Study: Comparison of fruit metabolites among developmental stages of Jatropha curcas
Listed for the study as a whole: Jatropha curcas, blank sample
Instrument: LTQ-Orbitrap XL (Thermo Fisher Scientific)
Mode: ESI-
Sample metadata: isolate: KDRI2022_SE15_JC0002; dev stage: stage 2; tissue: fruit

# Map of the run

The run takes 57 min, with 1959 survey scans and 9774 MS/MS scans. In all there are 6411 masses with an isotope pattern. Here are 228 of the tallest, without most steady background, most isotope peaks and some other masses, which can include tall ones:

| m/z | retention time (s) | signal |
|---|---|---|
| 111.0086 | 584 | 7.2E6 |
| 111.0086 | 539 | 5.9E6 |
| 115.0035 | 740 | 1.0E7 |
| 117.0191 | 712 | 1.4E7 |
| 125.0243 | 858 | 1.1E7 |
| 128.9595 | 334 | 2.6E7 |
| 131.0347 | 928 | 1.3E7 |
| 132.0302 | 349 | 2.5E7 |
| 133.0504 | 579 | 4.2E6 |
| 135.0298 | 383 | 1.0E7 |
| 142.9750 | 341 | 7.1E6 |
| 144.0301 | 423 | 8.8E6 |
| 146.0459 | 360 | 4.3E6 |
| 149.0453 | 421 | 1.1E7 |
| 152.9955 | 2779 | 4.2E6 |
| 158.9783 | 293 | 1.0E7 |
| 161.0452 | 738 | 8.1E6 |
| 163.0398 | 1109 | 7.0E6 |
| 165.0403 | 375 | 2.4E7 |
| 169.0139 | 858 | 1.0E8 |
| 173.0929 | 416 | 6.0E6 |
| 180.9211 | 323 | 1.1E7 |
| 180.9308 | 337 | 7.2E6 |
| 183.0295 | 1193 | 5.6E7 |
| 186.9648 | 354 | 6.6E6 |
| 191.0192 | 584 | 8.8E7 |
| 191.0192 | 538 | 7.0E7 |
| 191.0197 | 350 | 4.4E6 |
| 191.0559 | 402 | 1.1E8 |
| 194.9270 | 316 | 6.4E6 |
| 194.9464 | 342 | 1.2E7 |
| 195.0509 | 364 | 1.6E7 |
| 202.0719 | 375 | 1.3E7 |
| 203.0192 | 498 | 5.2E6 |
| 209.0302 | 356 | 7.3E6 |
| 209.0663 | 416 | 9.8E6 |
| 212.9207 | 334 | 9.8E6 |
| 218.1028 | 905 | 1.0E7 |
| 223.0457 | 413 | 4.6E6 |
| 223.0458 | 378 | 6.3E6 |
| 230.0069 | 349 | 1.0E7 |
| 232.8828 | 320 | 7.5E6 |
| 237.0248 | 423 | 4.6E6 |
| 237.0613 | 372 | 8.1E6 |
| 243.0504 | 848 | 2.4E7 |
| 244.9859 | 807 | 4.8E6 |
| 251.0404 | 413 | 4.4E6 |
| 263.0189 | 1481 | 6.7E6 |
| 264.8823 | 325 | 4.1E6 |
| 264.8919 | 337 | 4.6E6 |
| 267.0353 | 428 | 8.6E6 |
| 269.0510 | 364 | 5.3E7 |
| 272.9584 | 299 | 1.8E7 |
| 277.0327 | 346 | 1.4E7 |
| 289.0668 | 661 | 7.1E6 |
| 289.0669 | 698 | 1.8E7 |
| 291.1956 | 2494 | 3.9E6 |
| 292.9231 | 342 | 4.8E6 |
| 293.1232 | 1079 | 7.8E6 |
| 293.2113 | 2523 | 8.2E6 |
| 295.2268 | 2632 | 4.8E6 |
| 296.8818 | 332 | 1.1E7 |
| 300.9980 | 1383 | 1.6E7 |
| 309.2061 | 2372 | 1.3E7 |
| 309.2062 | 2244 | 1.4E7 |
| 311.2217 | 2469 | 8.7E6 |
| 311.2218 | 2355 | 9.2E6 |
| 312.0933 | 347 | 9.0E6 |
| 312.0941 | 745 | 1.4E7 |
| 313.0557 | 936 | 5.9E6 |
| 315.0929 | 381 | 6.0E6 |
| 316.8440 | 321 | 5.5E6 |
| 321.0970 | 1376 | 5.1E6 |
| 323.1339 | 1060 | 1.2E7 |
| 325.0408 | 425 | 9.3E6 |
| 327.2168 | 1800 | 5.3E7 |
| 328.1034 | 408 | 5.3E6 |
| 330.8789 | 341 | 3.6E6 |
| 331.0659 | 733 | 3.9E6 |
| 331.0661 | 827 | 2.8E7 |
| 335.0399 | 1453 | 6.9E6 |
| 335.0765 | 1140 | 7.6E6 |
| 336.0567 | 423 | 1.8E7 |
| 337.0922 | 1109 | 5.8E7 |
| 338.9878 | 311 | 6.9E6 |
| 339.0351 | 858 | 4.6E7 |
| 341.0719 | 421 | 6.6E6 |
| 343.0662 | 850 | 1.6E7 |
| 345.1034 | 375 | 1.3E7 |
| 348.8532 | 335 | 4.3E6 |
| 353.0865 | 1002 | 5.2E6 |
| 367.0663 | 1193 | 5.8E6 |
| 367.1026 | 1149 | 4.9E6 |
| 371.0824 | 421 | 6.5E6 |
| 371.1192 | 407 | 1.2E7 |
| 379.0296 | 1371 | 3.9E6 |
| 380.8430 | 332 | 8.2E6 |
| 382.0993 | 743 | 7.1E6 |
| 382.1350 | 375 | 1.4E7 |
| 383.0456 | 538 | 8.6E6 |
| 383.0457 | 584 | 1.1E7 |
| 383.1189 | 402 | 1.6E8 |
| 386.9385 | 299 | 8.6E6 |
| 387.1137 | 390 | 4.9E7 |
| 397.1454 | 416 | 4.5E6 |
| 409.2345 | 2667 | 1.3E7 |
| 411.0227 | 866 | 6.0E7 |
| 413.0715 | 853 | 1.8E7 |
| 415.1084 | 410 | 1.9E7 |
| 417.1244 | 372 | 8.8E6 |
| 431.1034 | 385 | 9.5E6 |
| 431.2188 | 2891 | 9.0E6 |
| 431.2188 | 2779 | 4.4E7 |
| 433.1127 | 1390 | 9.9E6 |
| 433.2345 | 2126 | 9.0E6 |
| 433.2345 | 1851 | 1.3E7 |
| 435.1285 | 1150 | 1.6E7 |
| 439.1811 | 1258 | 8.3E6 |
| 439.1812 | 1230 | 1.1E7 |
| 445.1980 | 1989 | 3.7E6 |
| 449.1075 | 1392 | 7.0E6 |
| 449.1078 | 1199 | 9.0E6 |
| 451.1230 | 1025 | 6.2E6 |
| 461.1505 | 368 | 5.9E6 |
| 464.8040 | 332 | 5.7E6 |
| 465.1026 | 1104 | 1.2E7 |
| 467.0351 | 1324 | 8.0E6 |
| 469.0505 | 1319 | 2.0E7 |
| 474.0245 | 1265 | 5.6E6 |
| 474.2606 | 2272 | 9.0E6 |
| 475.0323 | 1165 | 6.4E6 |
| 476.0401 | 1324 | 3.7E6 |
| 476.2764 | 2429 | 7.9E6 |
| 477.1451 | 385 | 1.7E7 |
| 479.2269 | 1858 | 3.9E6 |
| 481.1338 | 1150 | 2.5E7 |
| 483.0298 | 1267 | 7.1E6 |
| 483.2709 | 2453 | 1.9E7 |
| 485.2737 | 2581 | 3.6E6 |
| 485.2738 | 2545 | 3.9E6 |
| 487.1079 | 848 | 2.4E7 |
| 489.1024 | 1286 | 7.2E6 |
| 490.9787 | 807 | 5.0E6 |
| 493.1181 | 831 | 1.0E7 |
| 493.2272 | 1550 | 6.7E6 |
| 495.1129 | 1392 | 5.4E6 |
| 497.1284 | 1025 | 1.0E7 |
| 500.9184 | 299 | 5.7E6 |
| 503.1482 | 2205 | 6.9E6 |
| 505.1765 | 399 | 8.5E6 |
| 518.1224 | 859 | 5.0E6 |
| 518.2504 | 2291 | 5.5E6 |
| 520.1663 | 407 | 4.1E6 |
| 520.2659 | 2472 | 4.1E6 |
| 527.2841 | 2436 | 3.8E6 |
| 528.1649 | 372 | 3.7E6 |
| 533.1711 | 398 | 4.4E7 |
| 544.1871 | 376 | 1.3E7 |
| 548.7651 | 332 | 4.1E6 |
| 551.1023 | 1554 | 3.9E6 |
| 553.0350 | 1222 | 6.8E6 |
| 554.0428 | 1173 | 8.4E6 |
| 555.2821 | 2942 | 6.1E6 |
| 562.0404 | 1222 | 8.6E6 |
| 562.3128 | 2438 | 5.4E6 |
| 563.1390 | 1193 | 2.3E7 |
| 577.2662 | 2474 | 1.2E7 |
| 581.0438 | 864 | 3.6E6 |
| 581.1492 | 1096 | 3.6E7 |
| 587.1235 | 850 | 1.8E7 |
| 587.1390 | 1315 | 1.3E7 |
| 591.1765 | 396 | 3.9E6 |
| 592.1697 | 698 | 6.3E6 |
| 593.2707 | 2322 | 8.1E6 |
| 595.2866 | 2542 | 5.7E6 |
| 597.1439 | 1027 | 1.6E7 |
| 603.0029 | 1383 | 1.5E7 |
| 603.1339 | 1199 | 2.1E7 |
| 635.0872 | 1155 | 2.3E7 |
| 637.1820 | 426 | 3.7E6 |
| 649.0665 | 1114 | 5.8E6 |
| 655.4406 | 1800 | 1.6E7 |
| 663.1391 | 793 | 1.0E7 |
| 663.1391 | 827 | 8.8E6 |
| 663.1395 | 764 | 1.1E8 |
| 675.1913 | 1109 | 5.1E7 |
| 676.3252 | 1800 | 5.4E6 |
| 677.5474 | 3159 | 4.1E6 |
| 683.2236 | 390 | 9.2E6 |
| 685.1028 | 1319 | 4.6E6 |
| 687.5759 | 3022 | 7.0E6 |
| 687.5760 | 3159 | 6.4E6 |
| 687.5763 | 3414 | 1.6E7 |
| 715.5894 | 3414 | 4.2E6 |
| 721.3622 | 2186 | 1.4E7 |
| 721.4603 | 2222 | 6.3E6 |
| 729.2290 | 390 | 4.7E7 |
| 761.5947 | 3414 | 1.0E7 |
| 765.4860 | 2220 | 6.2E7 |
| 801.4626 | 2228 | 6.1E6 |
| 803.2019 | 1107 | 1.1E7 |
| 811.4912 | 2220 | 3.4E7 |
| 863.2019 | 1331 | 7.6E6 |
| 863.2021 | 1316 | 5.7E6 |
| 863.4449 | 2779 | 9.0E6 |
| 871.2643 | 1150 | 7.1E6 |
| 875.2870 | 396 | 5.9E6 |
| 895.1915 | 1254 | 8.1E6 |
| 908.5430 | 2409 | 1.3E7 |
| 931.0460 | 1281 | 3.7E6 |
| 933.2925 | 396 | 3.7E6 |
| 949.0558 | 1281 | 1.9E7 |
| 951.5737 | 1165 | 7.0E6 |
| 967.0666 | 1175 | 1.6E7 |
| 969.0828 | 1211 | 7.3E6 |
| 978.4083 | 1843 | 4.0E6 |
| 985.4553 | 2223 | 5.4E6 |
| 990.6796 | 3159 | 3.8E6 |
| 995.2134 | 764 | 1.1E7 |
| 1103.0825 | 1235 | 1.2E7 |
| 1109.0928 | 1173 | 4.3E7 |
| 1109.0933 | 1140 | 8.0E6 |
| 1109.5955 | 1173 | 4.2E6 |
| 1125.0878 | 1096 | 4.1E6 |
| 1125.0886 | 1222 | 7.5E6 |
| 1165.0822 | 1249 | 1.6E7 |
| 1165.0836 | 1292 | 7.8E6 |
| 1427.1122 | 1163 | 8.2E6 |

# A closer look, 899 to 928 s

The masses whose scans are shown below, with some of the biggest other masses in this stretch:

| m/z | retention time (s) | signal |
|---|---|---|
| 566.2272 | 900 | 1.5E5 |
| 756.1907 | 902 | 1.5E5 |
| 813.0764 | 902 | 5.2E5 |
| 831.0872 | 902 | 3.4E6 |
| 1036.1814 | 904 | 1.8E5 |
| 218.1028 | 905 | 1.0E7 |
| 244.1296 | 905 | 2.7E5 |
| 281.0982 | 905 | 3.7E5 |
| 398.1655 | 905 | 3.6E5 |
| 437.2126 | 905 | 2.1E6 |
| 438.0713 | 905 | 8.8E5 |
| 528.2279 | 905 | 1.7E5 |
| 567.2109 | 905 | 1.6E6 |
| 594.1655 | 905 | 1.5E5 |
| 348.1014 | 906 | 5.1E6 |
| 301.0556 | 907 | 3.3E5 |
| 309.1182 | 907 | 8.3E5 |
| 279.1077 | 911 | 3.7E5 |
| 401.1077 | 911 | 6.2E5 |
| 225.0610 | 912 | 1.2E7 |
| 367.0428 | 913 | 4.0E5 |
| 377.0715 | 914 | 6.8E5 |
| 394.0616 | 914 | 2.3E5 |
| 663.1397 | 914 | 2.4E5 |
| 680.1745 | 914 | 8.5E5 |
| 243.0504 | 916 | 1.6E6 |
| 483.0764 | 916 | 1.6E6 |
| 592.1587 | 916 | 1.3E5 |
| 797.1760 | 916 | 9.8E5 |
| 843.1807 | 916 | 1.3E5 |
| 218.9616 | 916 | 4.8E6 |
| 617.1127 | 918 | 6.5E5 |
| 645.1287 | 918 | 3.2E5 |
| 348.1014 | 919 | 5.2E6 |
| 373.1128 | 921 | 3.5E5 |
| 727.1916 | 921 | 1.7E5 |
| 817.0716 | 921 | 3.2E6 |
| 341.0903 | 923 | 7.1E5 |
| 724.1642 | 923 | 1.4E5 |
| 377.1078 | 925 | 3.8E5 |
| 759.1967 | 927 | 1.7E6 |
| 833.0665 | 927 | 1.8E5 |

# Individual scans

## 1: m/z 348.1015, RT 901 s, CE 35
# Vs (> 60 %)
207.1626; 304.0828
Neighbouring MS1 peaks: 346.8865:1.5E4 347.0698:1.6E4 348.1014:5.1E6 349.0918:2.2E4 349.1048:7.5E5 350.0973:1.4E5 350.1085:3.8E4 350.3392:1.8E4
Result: Ion formula probably C16H18N3O4S-. A better scan would help confirm this. Some main peaks are unassigned, so the spectrum may be mixed.

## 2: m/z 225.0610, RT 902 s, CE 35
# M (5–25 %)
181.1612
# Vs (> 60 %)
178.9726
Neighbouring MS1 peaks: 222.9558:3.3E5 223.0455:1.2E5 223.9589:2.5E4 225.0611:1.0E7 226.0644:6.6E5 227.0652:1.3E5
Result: Ion formula probably C7H13O8-. This ion alone may not settle the call. Some main peaks are unassigned, so the spectrum may be mixed.

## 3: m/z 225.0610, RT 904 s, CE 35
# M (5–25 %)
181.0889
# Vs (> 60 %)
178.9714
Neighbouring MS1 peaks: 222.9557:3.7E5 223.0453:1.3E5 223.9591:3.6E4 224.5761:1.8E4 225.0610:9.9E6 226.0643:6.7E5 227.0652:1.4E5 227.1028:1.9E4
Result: Ion formula probably C7H13O8-. This ion alone may not settle the call. Some main peaks are unassigned, so the spectrum may be mixed.

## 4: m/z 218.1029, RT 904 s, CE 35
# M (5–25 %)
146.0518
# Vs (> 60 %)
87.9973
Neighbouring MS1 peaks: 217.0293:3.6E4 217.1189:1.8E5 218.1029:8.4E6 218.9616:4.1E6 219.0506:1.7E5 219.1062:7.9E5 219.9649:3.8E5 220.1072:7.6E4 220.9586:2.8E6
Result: Ion formula probably C9H16NO5-. A better scan would help confirm this. Some main peaks are unassigned, so the spectrum may be mixed.

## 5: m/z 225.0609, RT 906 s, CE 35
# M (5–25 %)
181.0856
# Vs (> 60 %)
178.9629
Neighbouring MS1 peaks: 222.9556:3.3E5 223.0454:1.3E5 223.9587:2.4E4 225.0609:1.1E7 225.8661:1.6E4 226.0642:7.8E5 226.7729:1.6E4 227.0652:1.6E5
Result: Ion formula probably C7H13O8-. This ion alone may not settle the call. Some main peaks are unassigned, so the spectrum may be mixed.

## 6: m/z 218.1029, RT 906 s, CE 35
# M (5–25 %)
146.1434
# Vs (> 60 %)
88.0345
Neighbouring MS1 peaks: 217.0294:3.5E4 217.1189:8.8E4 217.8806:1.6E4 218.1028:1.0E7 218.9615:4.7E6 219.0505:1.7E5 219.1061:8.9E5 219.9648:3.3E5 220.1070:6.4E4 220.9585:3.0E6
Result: Ion formula probably C9H16NO5-. A better scan would help confirm this. Some main peaks are unassigned, so the spectrum may be mixed.

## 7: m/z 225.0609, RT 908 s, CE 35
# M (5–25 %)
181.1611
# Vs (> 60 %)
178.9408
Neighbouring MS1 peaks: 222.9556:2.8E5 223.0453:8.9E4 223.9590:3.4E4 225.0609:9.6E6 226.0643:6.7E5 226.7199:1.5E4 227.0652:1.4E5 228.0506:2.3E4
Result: Ion formula probably C7H13O8-. This ion alone may not settle the call. Some main peaks are unassigned, so the spectrum may be mixed.

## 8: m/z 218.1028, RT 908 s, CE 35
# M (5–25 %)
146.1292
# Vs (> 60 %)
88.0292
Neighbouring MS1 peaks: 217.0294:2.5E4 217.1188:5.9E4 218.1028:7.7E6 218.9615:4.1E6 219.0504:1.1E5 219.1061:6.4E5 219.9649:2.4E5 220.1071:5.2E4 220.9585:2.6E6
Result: Ion formula probably C9H16NO5-. A better scan would help confirm this. Some main peaks are unassigned, so the spectrum may be mixed.

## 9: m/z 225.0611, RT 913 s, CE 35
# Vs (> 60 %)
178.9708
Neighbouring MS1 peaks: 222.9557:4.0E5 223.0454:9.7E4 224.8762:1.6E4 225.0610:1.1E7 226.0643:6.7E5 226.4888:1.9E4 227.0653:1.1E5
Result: Ion formula probably C7H13O8-. This ion alone may not settle the call. Some main peaks are unassigned, so the spectrum may be mixed.

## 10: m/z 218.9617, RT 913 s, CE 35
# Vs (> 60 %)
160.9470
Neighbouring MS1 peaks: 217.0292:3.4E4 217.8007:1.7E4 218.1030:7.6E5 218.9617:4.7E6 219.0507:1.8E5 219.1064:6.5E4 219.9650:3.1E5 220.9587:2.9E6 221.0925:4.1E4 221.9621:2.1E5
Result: Ion formula probably C8H5Cl2O3-. A better scan would help confirm this. Some main peaks are unassigned, so the spectrum may be mixed.

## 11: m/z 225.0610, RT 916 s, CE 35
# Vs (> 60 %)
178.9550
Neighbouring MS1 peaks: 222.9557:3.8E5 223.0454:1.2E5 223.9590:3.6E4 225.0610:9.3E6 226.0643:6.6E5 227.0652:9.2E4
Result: Ion formula probably C7H13O8-. This ion alone may not settle the call. Some main peaks are unassigned, so the spectrum may be mixed.

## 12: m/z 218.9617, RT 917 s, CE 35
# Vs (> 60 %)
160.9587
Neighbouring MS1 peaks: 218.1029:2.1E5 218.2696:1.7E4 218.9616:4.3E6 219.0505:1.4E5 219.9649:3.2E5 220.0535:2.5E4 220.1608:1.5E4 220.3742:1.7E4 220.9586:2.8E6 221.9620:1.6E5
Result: Ion formula C8H5Cl2O3-; adduct and structure open. Some main peaks are unassigned, so the spectrum may be mixed.

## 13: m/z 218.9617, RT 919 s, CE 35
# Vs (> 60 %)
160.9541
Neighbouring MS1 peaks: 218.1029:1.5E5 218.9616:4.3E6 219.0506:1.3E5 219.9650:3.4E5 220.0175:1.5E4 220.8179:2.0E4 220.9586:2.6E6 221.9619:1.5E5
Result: Ion formula probably C8H5Cl2O3-. Some main peaks are unassigned, so the spectrum may be mixed.

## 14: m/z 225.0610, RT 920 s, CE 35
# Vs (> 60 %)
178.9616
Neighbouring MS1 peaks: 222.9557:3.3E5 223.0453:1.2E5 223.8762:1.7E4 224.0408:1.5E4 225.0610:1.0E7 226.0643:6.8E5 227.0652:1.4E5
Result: Ion formula probably C7H13O8-. This ion alone may not settle the call. Some main peaks are unassigned, so the spectrum may be mixed.

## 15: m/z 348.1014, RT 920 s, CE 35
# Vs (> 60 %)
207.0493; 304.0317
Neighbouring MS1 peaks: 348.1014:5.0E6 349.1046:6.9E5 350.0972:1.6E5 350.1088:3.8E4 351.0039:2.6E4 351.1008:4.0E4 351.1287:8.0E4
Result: [M-H]- of C16H19N3O4S; probably Ampicillin, CC1(C)SC2C(NC(=O)C(N)c3ccccc3)C(=O)N2C1C(=O)O or a near isomer. A better scan would help confirm this. (p = 0.75).
Candidates for C16H19N3O4S [M-H]-, with the chance of each:
- 0.16 Ampicillin, CC1(C)SC2C(NC(=O)C(N)c3ccccc3)C(=O)N2C1C(=O)O
- 0.84 not listed
Assigned peaks:
- 207.0493: C11H11O2S- (loss of C5H7N3O2)

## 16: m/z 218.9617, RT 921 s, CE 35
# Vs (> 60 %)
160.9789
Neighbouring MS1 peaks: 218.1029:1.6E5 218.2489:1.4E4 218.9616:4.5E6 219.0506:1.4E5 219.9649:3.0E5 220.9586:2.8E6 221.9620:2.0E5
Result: Ion formula probably C8H5Cl2O3-. Some main peaks are unassigned, so the spectrum may be mixed.

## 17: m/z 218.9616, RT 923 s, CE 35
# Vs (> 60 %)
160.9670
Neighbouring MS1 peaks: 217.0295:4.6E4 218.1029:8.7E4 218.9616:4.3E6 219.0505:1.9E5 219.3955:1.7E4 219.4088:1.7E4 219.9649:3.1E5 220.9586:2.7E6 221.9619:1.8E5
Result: Ion formula C8H5Cl2O3-; adduct and structure open. A better scan would help confirm this. Some main peaks are unassigned, so the spectrum may be mixed.

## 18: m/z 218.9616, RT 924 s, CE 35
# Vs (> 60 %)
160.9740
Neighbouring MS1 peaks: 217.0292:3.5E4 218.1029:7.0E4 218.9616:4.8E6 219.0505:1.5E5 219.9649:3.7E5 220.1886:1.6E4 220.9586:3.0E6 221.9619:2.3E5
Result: Ion formula probably C8H5Cl2O3-. Some main peaks are unassigned, so the spectrum may be mixed.

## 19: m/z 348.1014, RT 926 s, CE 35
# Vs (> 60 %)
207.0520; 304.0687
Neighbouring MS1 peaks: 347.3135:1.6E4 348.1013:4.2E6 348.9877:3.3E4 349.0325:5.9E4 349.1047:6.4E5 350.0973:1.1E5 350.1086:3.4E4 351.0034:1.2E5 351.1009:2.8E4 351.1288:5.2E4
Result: [M-H]- of C16H19N3O4S; probably Ampicillin, CC1(C)SC2C(NC(=O)C(N)c3ccccc3)C(=O)N2C1C(=O)O or a near isomer. A better scan would help confirm this. (p = 0.75).
Candidates for C16H19N3O4S [M-H]-, with the chance of each:
- 0.16 Ampicillin, CC1(C)SC2C(NC(=O)C(N)c3ccccc3)C(=O)N2C1C(=O)O
- 0.84 not listed

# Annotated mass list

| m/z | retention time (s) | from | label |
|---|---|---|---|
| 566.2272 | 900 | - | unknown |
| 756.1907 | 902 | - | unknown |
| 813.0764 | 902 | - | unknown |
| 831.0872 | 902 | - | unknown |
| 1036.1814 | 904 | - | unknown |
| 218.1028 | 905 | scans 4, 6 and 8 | tentatively C9H16NO5- (the spectrum may be mixed), which with 281.0982 and 437.2126 fits [M-H]- of C9H17NO5 |
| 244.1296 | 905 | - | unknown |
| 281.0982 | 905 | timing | probably [M+NO3]- of the molecule that gives 218.1028 (tentatively C9H17NO5) |
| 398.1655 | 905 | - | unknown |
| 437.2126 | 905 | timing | probably [2M-H]- of the molecule that gives 218.1028 (tentatively C9H17NO5) |
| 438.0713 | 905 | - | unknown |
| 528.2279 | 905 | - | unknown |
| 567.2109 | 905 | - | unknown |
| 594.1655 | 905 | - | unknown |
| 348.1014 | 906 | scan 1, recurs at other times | tentatively C16H18N3O4S- (the spectrum may be mixed) (perhaps background, or a peak's tail) |
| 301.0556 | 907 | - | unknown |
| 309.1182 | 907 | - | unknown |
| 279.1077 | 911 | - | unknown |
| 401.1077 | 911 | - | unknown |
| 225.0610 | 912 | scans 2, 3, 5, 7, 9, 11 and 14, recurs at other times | tentatively C7H13O8- (the spectrum may be mixed) (perhaps background, or a peak's tail) |
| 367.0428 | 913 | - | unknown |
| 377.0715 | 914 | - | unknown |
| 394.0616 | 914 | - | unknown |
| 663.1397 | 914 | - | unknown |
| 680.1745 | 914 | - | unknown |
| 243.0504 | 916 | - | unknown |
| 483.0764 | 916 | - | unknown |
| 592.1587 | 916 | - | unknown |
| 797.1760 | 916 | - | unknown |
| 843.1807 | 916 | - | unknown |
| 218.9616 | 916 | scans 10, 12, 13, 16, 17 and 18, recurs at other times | tentatively C8H5Cl2O3- (the spectrum may be mixed) (perhaps background, or a peak's tail) |
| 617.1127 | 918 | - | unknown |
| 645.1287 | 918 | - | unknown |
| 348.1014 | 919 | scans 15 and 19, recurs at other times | likely Ampicillin or an isomer, C16H19N3O4S [M-H]- (perhaps background, or a peak's tail) |
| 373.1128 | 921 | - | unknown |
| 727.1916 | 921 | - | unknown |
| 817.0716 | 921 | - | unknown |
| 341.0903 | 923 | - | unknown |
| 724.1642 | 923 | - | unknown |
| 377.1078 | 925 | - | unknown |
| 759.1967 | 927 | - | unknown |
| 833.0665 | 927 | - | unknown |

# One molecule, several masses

- At 905 s, 3 masses probably come from one molecule, C9H17NO5: 218.1028 [M-H]-, 281.0982 [M+NO3]- and 437.2126 [2M-H]-.